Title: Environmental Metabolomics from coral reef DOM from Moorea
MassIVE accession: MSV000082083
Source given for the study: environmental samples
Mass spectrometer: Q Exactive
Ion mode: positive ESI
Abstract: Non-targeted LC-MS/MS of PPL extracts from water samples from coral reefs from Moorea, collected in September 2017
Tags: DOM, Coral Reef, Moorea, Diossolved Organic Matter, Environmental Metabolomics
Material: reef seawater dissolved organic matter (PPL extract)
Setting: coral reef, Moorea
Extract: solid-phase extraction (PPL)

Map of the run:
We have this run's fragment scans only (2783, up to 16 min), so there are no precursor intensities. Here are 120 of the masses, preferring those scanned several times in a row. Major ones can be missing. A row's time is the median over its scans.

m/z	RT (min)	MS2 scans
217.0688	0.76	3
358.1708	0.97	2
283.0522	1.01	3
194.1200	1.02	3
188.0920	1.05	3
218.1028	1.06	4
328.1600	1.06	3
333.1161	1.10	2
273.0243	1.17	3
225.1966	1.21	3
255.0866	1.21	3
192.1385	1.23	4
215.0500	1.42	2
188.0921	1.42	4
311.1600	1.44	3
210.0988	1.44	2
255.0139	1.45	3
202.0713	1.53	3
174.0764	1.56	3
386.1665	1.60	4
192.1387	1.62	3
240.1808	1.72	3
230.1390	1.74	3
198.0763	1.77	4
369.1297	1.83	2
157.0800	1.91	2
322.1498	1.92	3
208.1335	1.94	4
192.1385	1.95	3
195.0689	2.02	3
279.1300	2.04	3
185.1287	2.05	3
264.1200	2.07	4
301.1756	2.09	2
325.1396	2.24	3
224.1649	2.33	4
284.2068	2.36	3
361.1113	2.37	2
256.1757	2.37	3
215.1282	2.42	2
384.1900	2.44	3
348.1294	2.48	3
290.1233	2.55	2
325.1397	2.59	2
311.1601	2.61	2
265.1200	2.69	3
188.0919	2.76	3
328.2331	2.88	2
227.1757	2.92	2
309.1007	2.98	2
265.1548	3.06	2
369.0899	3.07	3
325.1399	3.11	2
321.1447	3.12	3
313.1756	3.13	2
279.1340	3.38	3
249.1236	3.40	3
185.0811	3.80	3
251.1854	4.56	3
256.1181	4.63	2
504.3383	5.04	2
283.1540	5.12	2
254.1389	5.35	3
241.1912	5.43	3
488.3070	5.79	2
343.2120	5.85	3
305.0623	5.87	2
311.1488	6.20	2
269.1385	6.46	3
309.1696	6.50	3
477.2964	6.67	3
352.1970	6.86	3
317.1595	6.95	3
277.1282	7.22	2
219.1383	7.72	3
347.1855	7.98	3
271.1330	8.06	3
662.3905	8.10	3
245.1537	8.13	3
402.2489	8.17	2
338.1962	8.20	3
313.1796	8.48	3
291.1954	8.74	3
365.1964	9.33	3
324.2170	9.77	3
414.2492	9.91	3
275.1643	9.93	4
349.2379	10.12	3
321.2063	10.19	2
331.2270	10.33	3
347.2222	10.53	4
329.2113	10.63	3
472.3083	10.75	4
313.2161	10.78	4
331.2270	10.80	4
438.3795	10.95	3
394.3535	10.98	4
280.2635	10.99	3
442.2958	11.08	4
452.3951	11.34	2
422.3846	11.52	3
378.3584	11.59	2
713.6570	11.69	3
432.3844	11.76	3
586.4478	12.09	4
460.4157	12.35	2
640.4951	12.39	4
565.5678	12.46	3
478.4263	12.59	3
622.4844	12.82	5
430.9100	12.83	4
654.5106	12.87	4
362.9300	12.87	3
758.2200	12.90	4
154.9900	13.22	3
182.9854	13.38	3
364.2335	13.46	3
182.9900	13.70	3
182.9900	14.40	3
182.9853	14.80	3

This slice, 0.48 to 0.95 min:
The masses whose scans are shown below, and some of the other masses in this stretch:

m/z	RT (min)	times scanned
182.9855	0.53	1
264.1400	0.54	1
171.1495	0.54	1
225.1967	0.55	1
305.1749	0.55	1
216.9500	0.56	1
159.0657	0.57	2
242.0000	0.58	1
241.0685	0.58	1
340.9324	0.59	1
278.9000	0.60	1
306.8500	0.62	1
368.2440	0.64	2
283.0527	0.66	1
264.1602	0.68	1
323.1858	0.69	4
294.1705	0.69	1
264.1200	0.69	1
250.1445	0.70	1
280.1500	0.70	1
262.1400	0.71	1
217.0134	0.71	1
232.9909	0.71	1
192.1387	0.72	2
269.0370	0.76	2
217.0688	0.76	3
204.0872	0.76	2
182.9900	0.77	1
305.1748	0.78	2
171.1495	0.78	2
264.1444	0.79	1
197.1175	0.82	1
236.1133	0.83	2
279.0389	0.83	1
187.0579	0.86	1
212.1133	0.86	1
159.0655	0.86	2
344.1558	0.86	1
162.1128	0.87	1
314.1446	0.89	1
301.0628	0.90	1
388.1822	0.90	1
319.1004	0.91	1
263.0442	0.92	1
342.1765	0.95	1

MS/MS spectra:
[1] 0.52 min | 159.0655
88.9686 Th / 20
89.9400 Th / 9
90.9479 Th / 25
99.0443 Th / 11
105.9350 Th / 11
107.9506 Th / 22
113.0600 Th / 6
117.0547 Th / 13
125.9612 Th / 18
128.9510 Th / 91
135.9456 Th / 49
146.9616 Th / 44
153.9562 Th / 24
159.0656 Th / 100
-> Ion formula C7H11O4+; adduct and structure open. May be an in-source fragment. Some main peaks are unassigned, so the spectrum may be mixed.

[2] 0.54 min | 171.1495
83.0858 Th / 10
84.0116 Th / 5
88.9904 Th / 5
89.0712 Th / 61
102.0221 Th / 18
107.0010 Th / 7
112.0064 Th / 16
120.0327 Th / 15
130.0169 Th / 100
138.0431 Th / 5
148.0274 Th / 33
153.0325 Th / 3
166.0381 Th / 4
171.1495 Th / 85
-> Ion formula C9H19N2O+; adduct and structure open. This scan alone may not settle the call. Some main peaks are unassigned, so the spectrum may be mixed.

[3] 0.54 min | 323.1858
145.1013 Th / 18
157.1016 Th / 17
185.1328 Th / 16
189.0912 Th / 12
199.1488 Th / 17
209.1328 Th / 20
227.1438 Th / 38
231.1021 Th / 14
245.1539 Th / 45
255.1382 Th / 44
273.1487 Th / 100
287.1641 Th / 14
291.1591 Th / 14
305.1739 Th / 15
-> C18H27O5+; most likely C18H26O5 as [M+H]+. No structure assigned.
Peak formulas, by exact mass: 157.1016 C12H13+; 185.1328 C14H17+; 189.0912 C12H13O2+; 199.1488 C15H19+; 209.1328 C16H17+; 227.1438 C16H19O+; 245.1539 C16H21O2+ loss of C2H6O3; 255.1382 C17H19O2+; 273.1487 C17H21O3+; 287.1641 C18H23O3+ loss of 2 H2O; 291.1591 C17H23O4+ loss of CH4O

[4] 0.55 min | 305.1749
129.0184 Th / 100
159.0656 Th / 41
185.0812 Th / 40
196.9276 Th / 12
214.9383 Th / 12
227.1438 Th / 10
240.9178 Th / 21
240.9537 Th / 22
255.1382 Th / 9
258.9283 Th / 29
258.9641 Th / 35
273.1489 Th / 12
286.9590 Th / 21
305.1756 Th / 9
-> Ion formula C18H25O4+; adduct and structure open. This ion alone may not settle the call.
Peak formulas, by exact mass: 129.0184 C5H5O4+; 159.0656 C7H11O4+; 185.0812 C9H13O4+; 227.1438 C16H19O+ loss of C2H6O3; 255.1382 C17H19O2+; 273.1489 C17H21O3+ loss of CH4O; 305.1756 C18H25O4+ precursor

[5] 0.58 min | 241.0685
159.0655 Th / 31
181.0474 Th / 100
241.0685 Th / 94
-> Best structure, with high confidence: triacetin, CC(=O)OCC(COC(C)=O)OC(C)=O (C9H14O6, [M+Na]+). Class: Glycerolipids.
Structure candidates for C9H14O6 [M+Na]+, most likely first: triacetin, CC(=O)OCC(COC(C)=O)OC(C)=O: 91%; other: 9%
Peak formulas, by exact mass: 159.0655 C7H11O4+ loss of C2H3NaO2; 181.0474 C7H10NaO4+ loss of C2H4O2; 241.0685 C9H14NaO6+ precursor

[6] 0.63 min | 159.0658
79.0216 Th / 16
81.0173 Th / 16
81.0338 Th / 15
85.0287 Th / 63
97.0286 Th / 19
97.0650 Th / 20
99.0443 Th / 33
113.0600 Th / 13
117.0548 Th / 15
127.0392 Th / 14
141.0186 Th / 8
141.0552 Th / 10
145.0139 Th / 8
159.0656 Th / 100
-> Ion formula C7H11O4+; adduct and structure open. May be an in-source fragment.
Peak formulas, by exact mass: 81.0338 C5H5O+ loss of C2H6O3; 85.0287 C4H5O2+ loss of C3H6O2; 97.0286 C5H5O2+ loss of C2H6O2; 97.0650 C6H9O+ loss of CH2O3; 99.0443 C5H7O2+ loss of C2H4O2; 113.0600 C6H9O2+ loss of CH2O2; 117.0548 C5H9O3+ loss of C2H2O; 127.0392 C6H7O3+ loss of CH4O; 141.0552 C7H9O3+ loss of H2O; 159.0656 C7H11O4+ precursor

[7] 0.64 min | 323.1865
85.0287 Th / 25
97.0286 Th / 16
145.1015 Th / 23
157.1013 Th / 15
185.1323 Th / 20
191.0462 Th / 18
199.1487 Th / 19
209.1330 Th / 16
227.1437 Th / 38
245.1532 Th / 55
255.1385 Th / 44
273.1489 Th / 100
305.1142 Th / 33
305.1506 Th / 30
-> C18H27O5+; most likely C18H26O5 as [M+H]+. No structure assigned.
Peak formulas, by exact mass: 85.0287 C4H5O2+; 97.0286 C5H5O2+; 157.1013 C12H13+; 185.1323 C14H17+; 199.1487 C15H19+; 209.1330 C16H17+; 227.1437 C16H19O+; 245.1532 C16H21O2+ loss of C2H6O3; 255.1385 C17H19O2+; 273.1489 C17H21O3+

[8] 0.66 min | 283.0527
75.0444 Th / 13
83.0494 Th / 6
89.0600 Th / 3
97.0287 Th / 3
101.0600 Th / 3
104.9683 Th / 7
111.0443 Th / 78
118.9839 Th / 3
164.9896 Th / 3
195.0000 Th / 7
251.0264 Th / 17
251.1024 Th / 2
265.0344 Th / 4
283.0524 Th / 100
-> Formula candidates: C17H12ClO2+ 0.13. Neutral losses: CH4O to 251.0264. Fragments with one fitting formula: 83.0494 C5H7O+, 75.0444 C3H7O2+.

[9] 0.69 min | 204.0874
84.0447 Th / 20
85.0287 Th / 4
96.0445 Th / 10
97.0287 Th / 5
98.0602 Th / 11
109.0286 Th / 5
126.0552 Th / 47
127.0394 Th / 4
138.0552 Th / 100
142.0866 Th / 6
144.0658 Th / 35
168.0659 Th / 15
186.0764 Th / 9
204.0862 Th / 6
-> Ion formula C8H14NO5+; adduct and structure open. Class: Organooxygen compounds.
Peak formulas, by exact mass: 84.0447 C4H6NO+; 96.0445 C5H6NO+; 97.0287 C5H5O2+; 98.0602 C5H8NO+; 109.0286 C6H5O2+; 126.0552 C6H8NO2+ loss of C2H6O3; 127.0394 C6H7O3+ loss of C2H7NO2; 138.0552 C7H8NO2+; 142.0866 C7H12NO2+ loss of CH2O3; 144.0658 C6H10NO3+ loss of C2H4O2; 168.0659 C8H10NO3+ loss of 2 H2O; 186.0764 C8H12NO4+ loss of H2O; 204.0862 C8H14NO5+ precursor

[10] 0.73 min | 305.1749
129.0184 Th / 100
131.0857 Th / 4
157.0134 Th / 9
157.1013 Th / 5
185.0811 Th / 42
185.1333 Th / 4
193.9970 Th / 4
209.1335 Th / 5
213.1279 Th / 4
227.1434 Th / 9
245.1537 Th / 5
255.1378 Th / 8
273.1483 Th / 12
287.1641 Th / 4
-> Ion formula C18H25O4+; adduct and structure open. This ion alone may not settle the call.
Peak formulas, by exact mass: 129.0184 C5H5O4+; 157.1013 C12H13+; 185.0811 C9H13O4+; 185.1333 C14H17+; 209.1335 C16H17+; 213.1279 C15H17O+ loss of C3H8O3; 227.1434 C16H19O+ loss of C2H6O3; 245.1537 C16H21O2+ loss of C2H4O2; 255.1378 C17H19O2+; 273.1483 C17H21O3+ loss of CH4O

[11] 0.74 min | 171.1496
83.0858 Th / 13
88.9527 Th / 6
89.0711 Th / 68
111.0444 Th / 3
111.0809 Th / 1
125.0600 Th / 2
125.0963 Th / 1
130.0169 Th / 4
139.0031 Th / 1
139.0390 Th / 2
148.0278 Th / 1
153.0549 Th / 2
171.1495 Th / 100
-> C9H19N2O+; most likely C9H18N2O as [M+H]+. No structure assigned.
Peak formulas, by exact mass: 83.0858 C6H11+ loss of C3H8N2O; 89.0711 C3H9N2O+ loss of C6H10; 171.1495 C9H19N2O+ precursor

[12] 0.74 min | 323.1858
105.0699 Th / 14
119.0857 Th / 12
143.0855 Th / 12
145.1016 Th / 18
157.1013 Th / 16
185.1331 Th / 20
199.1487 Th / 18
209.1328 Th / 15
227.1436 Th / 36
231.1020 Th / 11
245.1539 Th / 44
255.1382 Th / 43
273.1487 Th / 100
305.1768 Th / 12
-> C18H27O5+; most likely C18H26O5 as [M+H]+. No structure assigned.
Peak formulas, by exact mass: 105.0699 C8H9+; 119.0857 C9H11+; 143.0855 C11H11+; 157.1013 C12H13+; 185.1331 C14H17+; 199.1487 C15H19+; 209.1328 C16H17+; 227.1436 C16H19O+; 245.1539 C16H21O2+ loss of C2H6O3; 255.1382 C17H19O2+; 273.1487 C17H21O3+

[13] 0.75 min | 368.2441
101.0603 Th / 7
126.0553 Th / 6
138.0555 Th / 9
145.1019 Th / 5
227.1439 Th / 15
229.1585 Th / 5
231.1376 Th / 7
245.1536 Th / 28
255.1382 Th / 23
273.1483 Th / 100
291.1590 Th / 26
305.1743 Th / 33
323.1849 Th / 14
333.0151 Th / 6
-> C20H34NO5+; most likely C20H30O5 as [M+NH4]+. No structure assigned.
Peak formulas, by exact mass: 101.0603 C5H9O2+; 255.1382 C17H19O2+; 273.1483 C17H21O3+; 291.1590 C17H23O4+; 305.1743 C18H25O4+; 323.1849 C18H27O5+ loss of C2H7N

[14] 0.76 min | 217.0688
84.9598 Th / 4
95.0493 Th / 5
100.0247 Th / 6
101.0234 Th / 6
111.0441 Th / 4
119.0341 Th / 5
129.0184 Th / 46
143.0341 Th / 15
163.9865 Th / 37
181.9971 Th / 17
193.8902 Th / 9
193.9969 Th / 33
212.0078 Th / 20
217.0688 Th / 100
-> Best ion formula, uncertain: C7H14NaO6+. This scan alone may not settle the call.

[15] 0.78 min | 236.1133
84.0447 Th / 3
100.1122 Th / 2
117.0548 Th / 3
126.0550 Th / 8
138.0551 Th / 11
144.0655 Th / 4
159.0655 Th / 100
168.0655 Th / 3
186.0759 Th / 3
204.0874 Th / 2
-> [M+NH4]+ of C9H14O6, probably triacetin, CC(=O)OCC(COC(C)=O)OC(C)=O.
Structure candidates for C9H14O6 [M+NH4]+, most likely first: triacetin, CC(=O)OCC(COC(C)=O)OC(C)=O: 77%; 1,1-diacetyloxypropan-2-yl acetate, CC(=O)OC(C)C(OC(C)=O)OC(C)=O: 4%; other: 19%
Peak formulas, by exact mass: 159.0655 C7H11O4+ loss of C2H7NO2

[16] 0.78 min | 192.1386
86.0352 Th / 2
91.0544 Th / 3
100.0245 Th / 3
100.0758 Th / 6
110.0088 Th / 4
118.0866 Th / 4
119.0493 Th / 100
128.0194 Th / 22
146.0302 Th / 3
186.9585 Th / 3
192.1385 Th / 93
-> Ion formula C12H18NO+; adduct and structure open. Class: Benzene and substituted derivatives.
Peak formulas, by exact mass: 100.0758 C5H10NO+ loss of C7H8; 119.0493 C8H7O+ loss of C4H11N; 192.1385 C12H18NO+ precursor

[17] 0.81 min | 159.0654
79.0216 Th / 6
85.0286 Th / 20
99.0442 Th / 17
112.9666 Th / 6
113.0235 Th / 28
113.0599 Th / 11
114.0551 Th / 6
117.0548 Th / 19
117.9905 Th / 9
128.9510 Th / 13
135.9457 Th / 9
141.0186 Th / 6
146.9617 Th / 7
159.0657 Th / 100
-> Ion formula C7H11O4+; adduct and structure open. May be an in-source fragment.
Peak formulas, by exact mass: 85.0286 C4H5O2+ loss of C3H6O2; 99.0442 C5H7O2+ loss of C2H4O2; 113.0235 C5H5O3+ loss of C2H6O; 113.0599 C6H9O2+ loss of CH2O2; 117.0548 C5H9O3+ loss of C2H2O; 159.0657 C7H11O4+ precursor

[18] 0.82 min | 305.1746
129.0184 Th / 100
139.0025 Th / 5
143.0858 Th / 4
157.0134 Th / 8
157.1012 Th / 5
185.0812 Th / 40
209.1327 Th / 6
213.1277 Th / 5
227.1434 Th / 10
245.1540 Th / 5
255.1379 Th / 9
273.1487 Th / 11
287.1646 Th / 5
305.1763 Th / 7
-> Precursor ion composition C18H25O4+; no structure assigned.
Peak formulas, by exact mass: 129.0184 C5H5O4+; 143.0858 C11H11+; 157.1012 C12H13+; 185.0812 C9H13O4+; 209.1327 C16H17+; 213.1277 C15H17O+ loss of C3H8O3; 227.1434 C16H19O+ loss of C2H6O3; 245.1540 C16H21O2+ loss of C2H4O2; 255.1379 C17H19O2+; 273.1487 C17H21O3+ loss of CH4O; 287.1646 C18H23O3+ loss of H2O; 305.1763 C18H25O4+ precursor

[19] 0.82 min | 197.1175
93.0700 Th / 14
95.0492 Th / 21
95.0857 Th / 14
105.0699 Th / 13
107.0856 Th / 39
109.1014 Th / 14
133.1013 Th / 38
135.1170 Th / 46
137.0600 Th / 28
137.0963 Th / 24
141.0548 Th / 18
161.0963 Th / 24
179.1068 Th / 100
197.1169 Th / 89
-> Tentative: Loliolide (C11H16O3, [M+H]+), CC1(C)CC(O)CC2(C)OC(=O)C=C12, or a close isomer. Class: Organoheterocyclic compounds > Benzofurans.
Peak formulas, by exact mass: 93.0700 C7H9+; 95.0492 C6H7O+; 95.0857 C7H11+; 105.0699 C8H9+ loss of C3H8O3; 107.0856 C8H11+ loss of C3H6O3; 109.1014 C8H13+ loss of C3H4O3; 133.1013 C10H13+ loss of CH2O2 + H2O; 135.1170 C10H15+ loss of CH2O3; 137.0600 C8H9O2+ loss of C3H8O; 137.0963 C9H13O+ loss of C2H4O2; 161.0963 C11H13O+ loss of 2 H2O; 179.1068 C11H15O2+ loss of H2O; 197.1169 C11H17O3+ precursor

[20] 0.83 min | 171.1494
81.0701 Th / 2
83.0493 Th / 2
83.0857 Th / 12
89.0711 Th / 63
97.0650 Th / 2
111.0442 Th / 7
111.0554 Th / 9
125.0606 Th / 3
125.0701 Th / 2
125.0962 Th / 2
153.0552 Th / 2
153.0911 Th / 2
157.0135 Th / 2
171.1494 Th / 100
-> C9H19N2O+; most likely C9H18N2O as [M+H]+. No structure assigned.
Structure candidates for C9H18N2O [M+H]+, most likely first: 3-Cyclohexyl-1,1-dimethylurea, CN(C)C(=O)NC1CCCCC1: 12%; 1-Cyclohexyl-3-ethylurea, CCNC(=O)NC1CCCCC1: 5%; other: 83%
Peak formulas, by exact mass: 83.0857 C6H11+ loss of C3H8N2O; 89.0711 C3H9N2O+ loss of C6H10; 171.1494 C9H19N2O+ precursor

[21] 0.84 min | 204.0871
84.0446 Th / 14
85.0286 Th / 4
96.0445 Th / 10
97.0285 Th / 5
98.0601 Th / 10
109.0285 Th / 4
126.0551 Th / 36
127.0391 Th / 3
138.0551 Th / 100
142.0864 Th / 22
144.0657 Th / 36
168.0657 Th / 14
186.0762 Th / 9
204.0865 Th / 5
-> Ion formula C8H14NO5+; adduct and structure open. Class: Organooxygen compounds. May be an in-source fragment.
Peak formulas, by exact mass: 84.0446 C4H6NO+; 85.0286 C4H5O2+; 96.0445 C5H6NO+; 97.0285 C5H5O2+; 98.0601 C5H8NO+; 126.0551 C6H8NO2+ loss of C2H6O3; 138.0551 C7H8NO2+; 142.0864 C7H12NO2+ loss of CH2O3; 144.0657 C6H10NO3+ loss of C2H4O2; 168.0657 C8H10NO3+ loss of 2 H2O; 186.0762 C8H12NO4+ loss of H2O; 204.0865 C8H14NO5+ precursor

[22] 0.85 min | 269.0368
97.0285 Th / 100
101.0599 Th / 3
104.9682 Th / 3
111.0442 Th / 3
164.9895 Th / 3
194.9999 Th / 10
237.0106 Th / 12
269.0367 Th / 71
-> Formula candidates: C16H10ClO2+ 0.68; C15H10O3P+ 0.12. Neutral losses: CH4O to 237.0106.

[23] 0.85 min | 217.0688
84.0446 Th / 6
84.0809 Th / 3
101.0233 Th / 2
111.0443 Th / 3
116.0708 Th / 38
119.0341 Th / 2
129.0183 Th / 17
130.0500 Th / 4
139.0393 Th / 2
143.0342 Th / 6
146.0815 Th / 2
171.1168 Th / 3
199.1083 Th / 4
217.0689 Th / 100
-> Best ion formula, uncertain: C7H14NaO6+. This scan alone may not settle the call.

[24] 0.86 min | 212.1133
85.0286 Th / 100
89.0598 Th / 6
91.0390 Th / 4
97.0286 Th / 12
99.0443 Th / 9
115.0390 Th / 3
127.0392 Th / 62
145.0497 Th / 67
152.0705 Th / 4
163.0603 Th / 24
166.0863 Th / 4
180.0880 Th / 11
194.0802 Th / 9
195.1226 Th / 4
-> C7H18NO6+; most likely C7H14O6 as [M+NH4]+. No structure assigned. Class: Organooxygen compounds.
Structure candidates for C7H14O6 [M+NH4]+, most likely first: Methyl beta-galactoside, COC1OC(CO)C(O)C(O)C1O: 50%; 1-(5-hydroxy-4-methoxy-1,3-dioxan-2-yl)ethane-1,2-diol, COC1OC(C(O)CO)OCC1O: 11%; other: 39%
Peak formulas, by exact mass: 85.0286 C4H5O2+; 89.0598 C4H9O2+; 91.0390 C3H7O3+; 97.0286 C5H5O2+; 99.0443 C5H7O2+; 127.0392 C6H7O3+; 145.0497 C6H9O4+; 163.0603 C6H11O5+

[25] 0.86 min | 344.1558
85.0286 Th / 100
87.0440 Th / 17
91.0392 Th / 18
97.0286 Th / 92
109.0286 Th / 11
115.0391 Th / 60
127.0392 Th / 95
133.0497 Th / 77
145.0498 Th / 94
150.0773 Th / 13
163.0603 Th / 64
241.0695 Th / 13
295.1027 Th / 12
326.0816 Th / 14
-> C12H26NO10+; most likely C12H22O10 as [M+NH4]+. No structure assigned. Class: Organooxygen compounds.
Peak formulas, by exact mass: 85.0286 C4H5O2+; 87.0440 C4H7O2+; 91.0392 C3H7O3+; 97.0286 C5H5O2+; 109.0286 C6H5O2+; 115.0391 C5H7O3+; 127.0392 C6H7O3+; 133.0497 C5H9O4+; 145.0498 C6H9O4+; 163.0603 C6H11O5+; 295.1027 C11H19O9+

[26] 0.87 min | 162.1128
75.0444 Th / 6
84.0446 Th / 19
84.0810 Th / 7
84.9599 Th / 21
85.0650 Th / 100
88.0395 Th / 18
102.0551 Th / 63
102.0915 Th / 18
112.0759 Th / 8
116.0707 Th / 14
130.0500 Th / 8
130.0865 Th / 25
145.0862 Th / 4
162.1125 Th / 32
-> Ion formula C7H16NO3+; adduct and structure open.
Peak formulas, by exact mass: 75.0444 C3H7O2+ loss of C4H9NO; 84.0446 C4H6NO+; 84.0810 C5H10N+ loss of C2H6O3; 85.0650 C5H9O+ loss of C2H7NO2; 88.0395 C3H6NO2+ loss of C4H10O; 102.0551 C4H8NO2+ loss of C3H8O; 102.0915 C5H12NO+ loss of C2H4O2; 112.0759 C6H10NO+; 116.0707 C5H10NO2+ loss of C2H6O; 130.0865 C6H12NO2+ loss of CH4O; 162.1125 C7H16NO3+ precursor

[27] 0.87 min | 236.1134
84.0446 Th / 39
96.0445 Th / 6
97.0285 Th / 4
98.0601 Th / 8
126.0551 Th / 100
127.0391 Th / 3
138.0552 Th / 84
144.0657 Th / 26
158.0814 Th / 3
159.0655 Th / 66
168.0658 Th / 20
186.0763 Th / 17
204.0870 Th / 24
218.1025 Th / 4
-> [M+H]+ of C9H17NO6; probably Methyl 2-acetamido-2-deoxy-glucopyranoside, COC1OC(CO)C(O)C(O)C1NC(C)=O or a near isomer. Class: Organooxygen compounds.
Structure candidates for C9H17NO6 [M+H]+, most likely first: Methyl 2-acetamido-2-deoxy-glucopyranoside, COC1OC(CO)C(O)C(O)C1NC(C)=O: 29%; COC1OC(CO)C(O)C(NC(C)=O)C1O: 4%; COC1OC(C(O)CO)C(O)C1NC(C)=O: 3%; other: 64%
Peak formulas, by exact mass: 84.0446 C4H6NO+; 96.0445 C5H6NO+; 98.0601 C5H8NO+; 126.0551 C6H8NO2+; 138.0552 C7H8NO2+; 144.0657 C6H10NO3+ loss of C3H8O3; 159.0655 C7H11O4+ loss of C2H7NO2; 168.0658 C8H10NO3+; 186.0763 C8H12NO4+; 204.0870 C8H14NO5+ loss of CH4O

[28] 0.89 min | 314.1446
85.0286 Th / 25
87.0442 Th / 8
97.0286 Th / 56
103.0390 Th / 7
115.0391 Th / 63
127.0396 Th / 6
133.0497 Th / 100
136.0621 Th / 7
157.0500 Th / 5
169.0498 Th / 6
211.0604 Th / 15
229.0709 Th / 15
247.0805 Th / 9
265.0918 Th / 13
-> C11H24NO9+; most likely C11H20O9 as [M+NH4]+. No structure assigned. Class: Organooxygen compounds.
Peak formulas, by exact mass: 85.0286 C4H5O2+; 87.0442 C4H7O2+; 97.0286 C5H5O2+; 103.0390 C4H7O3+; 115.0391 C5H7O3+; 127.0396 C6H7O3+; 133.0497 C5H9O4+; 157.0500 C7H9O4+; 169.0498 C8H9O4+; 211.0604 C10H11O5+; 229.0709 C10H13O6+; 247.0805 C10H15O7+; 265.0918 C10H17O8+

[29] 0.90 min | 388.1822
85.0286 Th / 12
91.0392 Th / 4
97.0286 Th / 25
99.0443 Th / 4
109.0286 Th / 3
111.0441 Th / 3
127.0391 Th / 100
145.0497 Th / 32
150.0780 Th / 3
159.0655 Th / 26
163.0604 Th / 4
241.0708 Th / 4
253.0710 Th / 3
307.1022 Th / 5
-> C14H30NO11+; most likely C14H26O11 as [M+NH4]+. No structure assigned. Class: Organooxygen compounds.
Peak formulas, by exact mass: 85.0286 C4H5O2+; 97.0286 C5H5O2+; 127.0391 C6H7O3+; 145.0497 C6H9O4+; 159.0655 C7H11O4+; 163.0604 C6H11O5+; 307.1022 C12H19O9+

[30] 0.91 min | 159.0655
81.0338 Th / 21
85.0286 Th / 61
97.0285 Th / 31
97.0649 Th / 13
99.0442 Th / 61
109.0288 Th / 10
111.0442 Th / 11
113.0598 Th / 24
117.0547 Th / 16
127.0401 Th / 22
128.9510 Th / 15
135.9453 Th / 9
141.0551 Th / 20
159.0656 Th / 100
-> Ion formula C7H11O4+; adduct and structure open.
Peak formulas, by exact mass: 81.0338 C5H5O+ loss of C2H6O3; 85.0286 C4H5O2+ loss of C3H6O2; 97.0285 C5H5O2+ loss of C2H6O2; 97.0649 C6H9O+ loss of CH2O3; 99.0442 C5H7O2+ loss of C2H4O2; 109.0288 C6H5O2+; 111.0442 C6H7O2+ loss of CH4O2; 113.0598 C6H9O2+ loss of CH2O2; 117.0547 C5H9O3+ loss of C2H2O; 127.0401 C6H7O3+ loss of CH4O; 141.0551 C7H9O3+ loss of H2O; 159.0656 C7H11O4+ precursor

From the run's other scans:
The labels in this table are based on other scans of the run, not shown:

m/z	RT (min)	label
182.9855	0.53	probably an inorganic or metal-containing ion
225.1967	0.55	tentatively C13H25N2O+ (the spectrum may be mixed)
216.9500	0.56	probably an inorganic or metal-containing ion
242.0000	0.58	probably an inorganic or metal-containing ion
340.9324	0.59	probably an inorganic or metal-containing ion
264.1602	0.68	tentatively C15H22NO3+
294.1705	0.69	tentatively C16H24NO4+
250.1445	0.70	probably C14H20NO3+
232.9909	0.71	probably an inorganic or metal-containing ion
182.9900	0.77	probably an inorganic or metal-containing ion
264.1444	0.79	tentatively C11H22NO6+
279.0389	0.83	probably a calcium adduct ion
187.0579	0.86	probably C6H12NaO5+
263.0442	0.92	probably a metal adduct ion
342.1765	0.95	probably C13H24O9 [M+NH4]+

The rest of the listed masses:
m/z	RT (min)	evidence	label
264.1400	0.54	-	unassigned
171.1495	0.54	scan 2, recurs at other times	probably C9H19N2O+ (the spectrum may be mixed) (perhaps background, or a peak's tail)
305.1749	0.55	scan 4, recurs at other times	probably C18H25O4+ (perhaps background, or a peak's tail)
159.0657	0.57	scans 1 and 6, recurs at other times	probably C7H11O4+ (the spectrum may be mixed) (perhaps background, or a peak's tail)
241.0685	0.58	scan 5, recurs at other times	triacetin, C9H14O6 [M+Na]+ (perhaps background, or a peak's tail)
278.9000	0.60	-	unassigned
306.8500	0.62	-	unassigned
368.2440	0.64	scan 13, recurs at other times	probably C20H30O5 [M+NH4]+ (perhaps background, or a peak's tail)
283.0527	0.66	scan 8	unassigned
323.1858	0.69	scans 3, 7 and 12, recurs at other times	probably C18H26O5 [M+H]+ (perhaps background, or a peak's tail)
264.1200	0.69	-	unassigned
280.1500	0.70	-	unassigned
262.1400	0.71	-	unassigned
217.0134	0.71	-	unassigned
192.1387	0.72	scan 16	C12H18NO+
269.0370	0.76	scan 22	unassigned
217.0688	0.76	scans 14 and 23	tentatively C7H14NaO6+
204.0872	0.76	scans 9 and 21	C8H14NO5+
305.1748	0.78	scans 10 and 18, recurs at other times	probably C18H25O4+ (perhaps background, or a peak's tail)
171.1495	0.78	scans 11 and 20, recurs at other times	probably C9H18N2O [M+H]+ (perhaps background, or a peak's tail)
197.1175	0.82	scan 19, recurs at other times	tentatively Loliolide or an isomer, C11H16O3 [M+H]+ (perhaps background, or a peak's tail)
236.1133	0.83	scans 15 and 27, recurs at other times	likely triacetin, C9H14O6 [M+NH4]+ (perhaps background, or a peak's tail)
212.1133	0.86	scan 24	probably C7H14O6 [M+NH4]+
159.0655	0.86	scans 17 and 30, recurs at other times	C7H11O4+ (perhaps background, or a peak's tail)
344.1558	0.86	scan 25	probably C12H22O10 [M+NH4]+
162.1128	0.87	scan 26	C7H16NO3+
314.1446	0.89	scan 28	probably C11H20O9 [M+NH4]+
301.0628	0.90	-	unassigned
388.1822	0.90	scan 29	probably C14H26O11 [M+NH4]+
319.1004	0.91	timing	probably [M+Na]+ of the molecule that gives 314.1446 (C11H20O9)

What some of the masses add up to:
- At 0.89 min, 2 masses probably come from one molecule, C11H20O9: 314.1446 [M+NH4]+ and 319.1004 [M+Na]+.